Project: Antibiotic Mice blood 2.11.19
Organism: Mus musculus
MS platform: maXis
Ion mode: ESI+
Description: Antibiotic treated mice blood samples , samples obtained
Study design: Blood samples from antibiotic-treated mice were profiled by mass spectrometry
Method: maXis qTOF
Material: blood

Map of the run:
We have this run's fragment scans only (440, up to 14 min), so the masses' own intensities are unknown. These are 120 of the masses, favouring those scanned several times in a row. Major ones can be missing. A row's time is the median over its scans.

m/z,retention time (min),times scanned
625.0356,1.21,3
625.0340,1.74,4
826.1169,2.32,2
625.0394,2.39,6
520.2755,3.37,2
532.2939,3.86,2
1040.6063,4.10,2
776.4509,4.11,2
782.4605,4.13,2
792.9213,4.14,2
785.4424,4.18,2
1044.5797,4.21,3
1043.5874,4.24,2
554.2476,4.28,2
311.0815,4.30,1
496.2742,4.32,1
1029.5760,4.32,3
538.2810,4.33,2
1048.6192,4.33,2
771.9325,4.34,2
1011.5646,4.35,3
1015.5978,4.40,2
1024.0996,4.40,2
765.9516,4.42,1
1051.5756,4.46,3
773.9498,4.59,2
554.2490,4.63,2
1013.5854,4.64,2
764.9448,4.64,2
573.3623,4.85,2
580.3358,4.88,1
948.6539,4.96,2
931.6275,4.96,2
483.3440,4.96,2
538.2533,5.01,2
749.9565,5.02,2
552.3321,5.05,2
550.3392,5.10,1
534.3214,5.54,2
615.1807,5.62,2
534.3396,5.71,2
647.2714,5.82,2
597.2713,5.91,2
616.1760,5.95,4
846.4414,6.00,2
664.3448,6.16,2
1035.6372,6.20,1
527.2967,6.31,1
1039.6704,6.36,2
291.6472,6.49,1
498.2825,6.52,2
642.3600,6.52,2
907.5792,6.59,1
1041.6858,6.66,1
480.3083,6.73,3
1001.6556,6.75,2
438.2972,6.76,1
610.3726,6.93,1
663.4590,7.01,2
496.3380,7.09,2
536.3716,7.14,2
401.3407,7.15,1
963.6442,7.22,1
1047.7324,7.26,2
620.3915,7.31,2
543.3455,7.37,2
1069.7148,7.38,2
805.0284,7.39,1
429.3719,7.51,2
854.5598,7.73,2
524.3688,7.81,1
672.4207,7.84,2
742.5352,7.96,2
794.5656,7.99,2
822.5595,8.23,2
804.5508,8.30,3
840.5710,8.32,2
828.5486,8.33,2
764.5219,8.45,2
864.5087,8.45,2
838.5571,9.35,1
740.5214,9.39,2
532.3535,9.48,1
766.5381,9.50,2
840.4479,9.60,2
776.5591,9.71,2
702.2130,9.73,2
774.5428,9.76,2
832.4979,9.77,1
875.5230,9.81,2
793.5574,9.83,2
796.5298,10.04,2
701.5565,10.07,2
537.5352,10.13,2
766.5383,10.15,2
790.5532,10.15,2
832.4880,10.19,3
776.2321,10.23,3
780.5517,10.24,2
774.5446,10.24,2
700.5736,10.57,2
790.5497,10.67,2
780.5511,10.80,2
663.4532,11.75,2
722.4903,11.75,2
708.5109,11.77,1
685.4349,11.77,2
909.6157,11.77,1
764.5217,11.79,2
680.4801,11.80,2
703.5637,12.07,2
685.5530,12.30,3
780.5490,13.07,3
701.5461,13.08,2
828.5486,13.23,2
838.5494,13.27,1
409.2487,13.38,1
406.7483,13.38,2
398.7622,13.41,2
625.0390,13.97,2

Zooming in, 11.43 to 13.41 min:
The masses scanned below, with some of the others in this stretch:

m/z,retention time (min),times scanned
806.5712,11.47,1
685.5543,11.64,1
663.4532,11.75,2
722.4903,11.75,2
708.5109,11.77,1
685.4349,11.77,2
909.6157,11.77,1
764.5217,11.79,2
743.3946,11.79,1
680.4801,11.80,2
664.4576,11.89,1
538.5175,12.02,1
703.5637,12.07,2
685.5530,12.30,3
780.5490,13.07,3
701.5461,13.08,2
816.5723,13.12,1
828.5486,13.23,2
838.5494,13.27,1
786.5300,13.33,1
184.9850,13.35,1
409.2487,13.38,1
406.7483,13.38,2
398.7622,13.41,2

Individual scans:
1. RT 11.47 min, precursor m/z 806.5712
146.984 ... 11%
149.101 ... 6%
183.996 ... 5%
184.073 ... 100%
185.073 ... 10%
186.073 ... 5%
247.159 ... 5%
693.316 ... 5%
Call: Ion C46H81NO8P+, likely [M+H]+ of C46H80NO8P; structure open. Estimated probability 0.89. Class: Glycerophospholipids.
Annotated peaks: 146.984 = C4H4O4P+

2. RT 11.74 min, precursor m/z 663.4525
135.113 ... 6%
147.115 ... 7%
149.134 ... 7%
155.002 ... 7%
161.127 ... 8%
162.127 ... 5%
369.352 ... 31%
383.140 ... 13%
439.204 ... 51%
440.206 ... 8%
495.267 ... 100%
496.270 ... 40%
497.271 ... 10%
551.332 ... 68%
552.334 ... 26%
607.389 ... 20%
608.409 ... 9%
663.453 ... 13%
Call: [M+H]+ of C42H63O4P, probably Tris(2,4-di-tert-butylphenyl)phosphate, CC(C)(C)c1ccc(OP(=O)(Oc2ccc(C(C)(C)C)cc2C(C)(C)C)Oc2ccc(C(C)(C)C)cc2C(C)(C)C)c(C(C)(C)C)c1. Estimated probability 0.80. Class: Organic phosphoric acids and derivatives.
Annotated peaks: 369.352 = C27H45+ | 383.140 = C22H24O4P+ | 439.204 = C26H32O4P+ | 495.267 = C30H40O4P+ | 607.389 = C38H56O4P+ loss of C4H8 | 663.453 = precursor
Candidates for C42H63O4P [M+H]+, with the chance of each: 80% Tris(2,4-di-tert-butylphenyl)phosphate, CC(C)(C)c1ccc(OP(=O)(Oc2ccc(C(C)(C)C)cc2C(C)(C)C)Oc2ccc(C(C)(C)C)cc2C(C)(C)C)c(C(C)(C)C)c1 | 20% other

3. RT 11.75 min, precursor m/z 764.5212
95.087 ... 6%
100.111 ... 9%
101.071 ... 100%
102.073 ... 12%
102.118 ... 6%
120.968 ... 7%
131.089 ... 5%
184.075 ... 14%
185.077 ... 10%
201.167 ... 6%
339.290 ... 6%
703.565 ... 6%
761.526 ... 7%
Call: Ion formula probably C43H75NO8P+. A better scan would help confirm this. Much of the strong signal is not assigned to this ion.

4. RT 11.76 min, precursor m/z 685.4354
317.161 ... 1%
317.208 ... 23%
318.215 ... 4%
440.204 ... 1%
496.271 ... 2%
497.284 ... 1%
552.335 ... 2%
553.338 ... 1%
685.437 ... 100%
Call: Appears at about the same time as scan 2, and the two masses fit one molecule, C42H63O4P, as [M+H]+ there and [M+Na]+ here. That would make the ion C42H63NaO4P+.

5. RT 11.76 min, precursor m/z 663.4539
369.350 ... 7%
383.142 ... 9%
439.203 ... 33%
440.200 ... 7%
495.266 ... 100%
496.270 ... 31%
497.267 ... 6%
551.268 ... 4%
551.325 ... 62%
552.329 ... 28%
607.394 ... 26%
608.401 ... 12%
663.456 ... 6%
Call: Level 2: Tris(2,4-di-tert-butylphenyl)phosphate | C42H63O4P | [M+H]+ | CC(C)(C)c1ccc(OP(=O)(Oc2ccc(C(C)(C)C)cc2C(C)(C)C)Oc2ccc(C(C)(C)C)cc2C(C)(C)C)c(C(C)(C)C)c1 Regioisomers cannot be ruled out by MS2. Class: Organic acids and derivatives / Organic phosphoric acids and derivatives.
Annotated peaks: 383.142 = C22H24O4P+ | 439.203 = C26H32O4P+ | 495.266 = C30H40O4P+ | 551.325 = C34H48O4P+ | 607.394 = C38H56O4P+ loss of C4H8 | 663.456 = precursor

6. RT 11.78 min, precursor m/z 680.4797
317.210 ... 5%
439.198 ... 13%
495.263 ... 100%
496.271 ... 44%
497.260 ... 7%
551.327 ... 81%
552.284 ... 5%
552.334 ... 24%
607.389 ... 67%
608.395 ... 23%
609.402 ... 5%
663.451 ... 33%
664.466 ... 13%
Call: Comes out with scan 2, and together they fit one molecule, C42H63O4P, as [M+H]+ there and [M+NH4]+ here. [M+NH4]+ of C42H63O4P, probably Tris(2,4-di-tert-butylphenyl)phosphate, CC(C)(C)c1ccc(OP(=O)(Oc2ccc(C(C)(C)C)cc2C(C)(C)C)Oc2ccc(C(C)(C)C)cc2C(C)(C)C)c(C(C)(C)C)c1. Estimated probability 0.80. Class: Organic phosphoric acids and derivatives.
Annotated peaks: 495.263 = C30H40O4P+ | 551.327 = C34H48O4P+ | 607.389 = C38H56O4P+ loss of C4H11N | 609.402 = C38H58O4P+ loss of C4H9N | 663.451 = C42H64O4P+ loss of NH3
Candidates for C42H63O4P [M+NH4]+, with the chance of each: 80% Tris(2,4-di-tert-butylphenyl)phosphate, CC(C)(C)c1ccc(OP(=O)(Oc2ccc(C(C)(C)C)cc2C(C)(C)C)Oc2ccc(C(C)(C)C)cc2C(C)(C)C)c(C(C)(C)C)c1 | 20% other

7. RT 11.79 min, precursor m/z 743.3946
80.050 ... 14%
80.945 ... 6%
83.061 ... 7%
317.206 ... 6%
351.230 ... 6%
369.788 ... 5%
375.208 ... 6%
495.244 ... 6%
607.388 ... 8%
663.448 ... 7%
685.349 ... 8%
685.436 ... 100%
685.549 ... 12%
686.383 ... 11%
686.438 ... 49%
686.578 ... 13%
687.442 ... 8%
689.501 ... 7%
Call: Small ions: 83.061 C4H7N2+, 80.050 C5H6N+. No formula scored well. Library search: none.

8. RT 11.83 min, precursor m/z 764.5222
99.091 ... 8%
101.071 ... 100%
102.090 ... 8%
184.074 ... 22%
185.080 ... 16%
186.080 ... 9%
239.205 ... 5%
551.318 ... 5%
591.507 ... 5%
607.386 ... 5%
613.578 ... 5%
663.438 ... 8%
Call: The ion is C43H75NO8P+. Much of the strong signal is not assigned to this ion.

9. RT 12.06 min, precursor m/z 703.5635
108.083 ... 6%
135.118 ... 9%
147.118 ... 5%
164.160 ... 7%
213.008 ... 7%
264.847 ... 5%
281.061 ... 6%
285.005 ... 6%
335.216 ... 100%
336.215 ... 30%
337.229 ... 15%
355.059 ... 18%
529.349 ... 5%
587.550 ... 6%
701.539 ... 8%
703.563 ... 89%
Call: Ion C45H76NaO4+, likely [M+Na]+ of C45H76O4; structure open. A better scan would help confirm this. Estimated probability 0.70.
Annotated peaks: 135.118 = C10H15+ | 335.216 = C18H32NaO4+ | 703.563 = precursor

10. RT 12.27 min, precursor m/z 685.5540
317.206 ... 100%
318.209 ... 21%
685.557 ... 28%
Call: Ion C45H74NaO3+, likely [M+Na]+ of C45H74O3; structure open. Estimated probability 0.82. Class: Steroids and steroid derivatives.
Annotated peaks: 317.206 = C18H30NaO3+ | 685.557 = precursor

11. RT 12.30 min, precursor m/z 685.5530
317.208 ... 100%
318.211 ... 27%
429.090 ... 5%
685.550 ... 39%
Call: Ion C45H74NaO3+, likely [M+Na]+ of C45H74O3; structure open. Estimated probability 0.76. Class: Steroids and steroid derivatives. A better scan would help confirm this.

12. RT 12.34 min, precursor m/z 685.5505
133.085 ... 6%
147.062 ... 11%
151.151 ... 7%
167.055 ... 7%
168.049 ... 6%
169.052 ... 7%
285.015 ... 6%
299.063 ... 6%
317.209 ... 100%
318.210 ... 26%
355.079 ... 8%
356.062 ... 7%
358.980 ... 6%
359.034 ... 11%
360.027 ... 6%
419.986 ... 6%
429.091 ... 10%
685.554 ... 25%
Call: Ion C45H74NaO3+, likely [M+Na]+ of C45H74O3; structure open. Estimated probability 0.76. Class: Steroids and steroid derivatives. A better scan would help confirm this.

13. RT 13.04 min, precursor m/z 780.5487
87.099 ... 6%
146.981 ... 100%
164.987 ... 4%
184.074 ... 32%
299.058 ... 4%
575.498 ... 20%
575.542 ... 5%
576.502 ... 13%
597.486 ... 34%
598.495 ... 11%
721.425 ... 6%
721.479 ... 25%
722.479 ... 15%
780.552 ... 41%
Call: Ion C42H80NNaO8P+, likely [M+Na]+ of C42H80NO8P; structure open. Estimated probability 0.94. Class: Glycerophospholipids.
Annotated peaks: 146.981 = C2H5NaO4P+ | 721.479 = C39H71NaO8P+ loss of C3H9N | 780.552 = precursor

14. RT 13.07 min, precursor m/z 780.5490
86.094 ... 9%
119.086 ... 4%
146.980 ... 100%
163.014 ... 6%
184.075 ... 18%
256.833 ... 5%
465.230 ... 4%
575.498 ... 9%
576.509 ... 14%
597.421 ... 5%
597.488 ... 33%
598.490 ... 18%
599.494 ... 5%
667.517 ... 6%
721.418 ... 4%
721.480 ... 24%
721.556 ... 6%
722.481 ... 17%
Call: Tentatively the lipid PC 34:2 (C42H80NO8P, [M+Na]+). Estimated probability 0.59.
Annotated peaks: 119.086 = C9H11+ | 146.980 = C2H5NaO4P+ | 721.480 = C39H71NaO8P+ loss of C3H9N

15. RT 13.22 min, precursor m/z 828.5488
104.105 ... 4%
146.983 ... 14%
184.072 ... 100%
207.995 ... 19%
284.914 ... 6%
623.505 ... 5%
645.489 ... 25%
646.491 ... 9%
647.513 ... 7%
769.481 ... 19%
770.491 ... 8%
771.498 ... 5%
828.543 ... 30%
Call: Ion formula probably C46H80NNaO8P+. Estimated probability 0.89. Class: Glycerophospholipids.
Annotated peaks: 146.983 = C4H4O4P+ | 623.505 = C41H67O4+ | 645.489 = C43H65O4+ | 769.481 = C43H71NaO8P+ loss of C3H9N | 771.498 = C43H73NaO8P+ loss of C3H7N | 828.543 = precursor

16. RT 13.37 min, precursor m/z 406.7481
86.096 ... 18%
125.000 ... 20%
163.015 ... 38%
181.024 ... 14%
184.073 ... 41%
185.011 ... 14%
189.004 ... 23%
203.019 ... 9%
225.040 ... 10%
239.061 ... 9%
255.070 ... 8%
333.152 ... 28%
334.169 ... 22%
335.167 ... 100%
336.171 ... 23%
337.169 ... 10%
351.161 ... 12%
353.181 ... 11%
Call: Small ions: 86.096 C5H12N+. No formula scored well. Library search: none.

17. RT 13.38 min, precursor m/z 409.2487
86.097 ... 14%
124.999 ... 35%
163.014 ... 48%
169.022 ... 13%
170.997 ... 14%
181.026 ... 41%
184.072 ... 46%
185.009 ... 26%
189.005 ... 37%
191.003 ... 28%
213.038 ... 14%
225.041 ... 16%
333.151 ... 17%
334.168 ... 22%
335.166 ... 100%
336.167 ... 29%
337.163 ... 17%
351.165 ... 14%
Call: Small ions: 169.022 C6H5N2O4+, 86.097 C5H12N+. No formula scored well. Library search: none.

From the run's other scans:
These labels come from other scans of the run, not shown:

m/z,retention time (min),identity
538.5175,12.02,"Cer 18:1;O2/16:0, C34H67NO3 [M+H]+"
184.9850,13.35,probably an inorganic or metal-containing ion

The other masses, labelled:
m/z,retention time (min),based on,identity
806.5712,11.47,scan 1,probably C46H80NO8P [M+H]+
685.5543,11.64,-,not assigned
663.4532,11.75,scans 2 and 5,"likely Tris(2,4-di-tert-butylphenyl)phosphate, C42H63O4P [M+H]+, usually a lab contaminant"
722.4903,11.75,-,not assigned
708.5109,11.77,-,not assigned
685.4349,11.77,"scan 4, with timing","probably [M+Na]+ of the molecule that gives 663.4532 (likely Tris(2,4-di-tert-butylphenyl)phosphate), usually a lab contaminant"
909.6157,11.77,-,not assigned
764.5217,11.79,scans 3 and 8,tentatively C43H75NO8P+ (the spectrum may be mixed)
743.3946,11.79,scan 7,not assigned
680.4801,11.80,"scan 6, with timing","probably [M+NH4]+ of the molecule that gives 663.4532 (likely Tris(2,4-di-tert-butylphenyl)phosphate), usually a lab contaminant"
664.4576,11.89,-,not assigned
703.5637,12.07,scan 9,probably C45H76O4 [M+Na]+
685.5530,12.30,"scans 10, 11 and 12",probably C45H74O3 [M+Na]+
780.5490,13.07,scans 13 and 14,"tentatively PC 34:2, C42H80NO8P [M+Na]+"
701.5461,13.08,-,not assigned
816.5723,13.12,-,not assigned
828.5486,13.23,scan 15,tentatively C46H80NNaO8P+
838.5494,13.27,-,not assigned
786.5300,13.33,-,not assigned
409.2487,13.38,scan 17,not assigned
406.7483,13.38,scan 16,not assigned
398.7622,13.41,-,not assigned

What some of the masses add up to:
- At 11.75 min, 3 masses probably come from one molecule, likely Tris(2,4-di-tert-butylphenyl)phosphate (C42H63O4P), usually a lab contaminant: 663.4532 [M+H]+, 685.4349 [M+Na]+ and 680.4801 [M+NH4]+.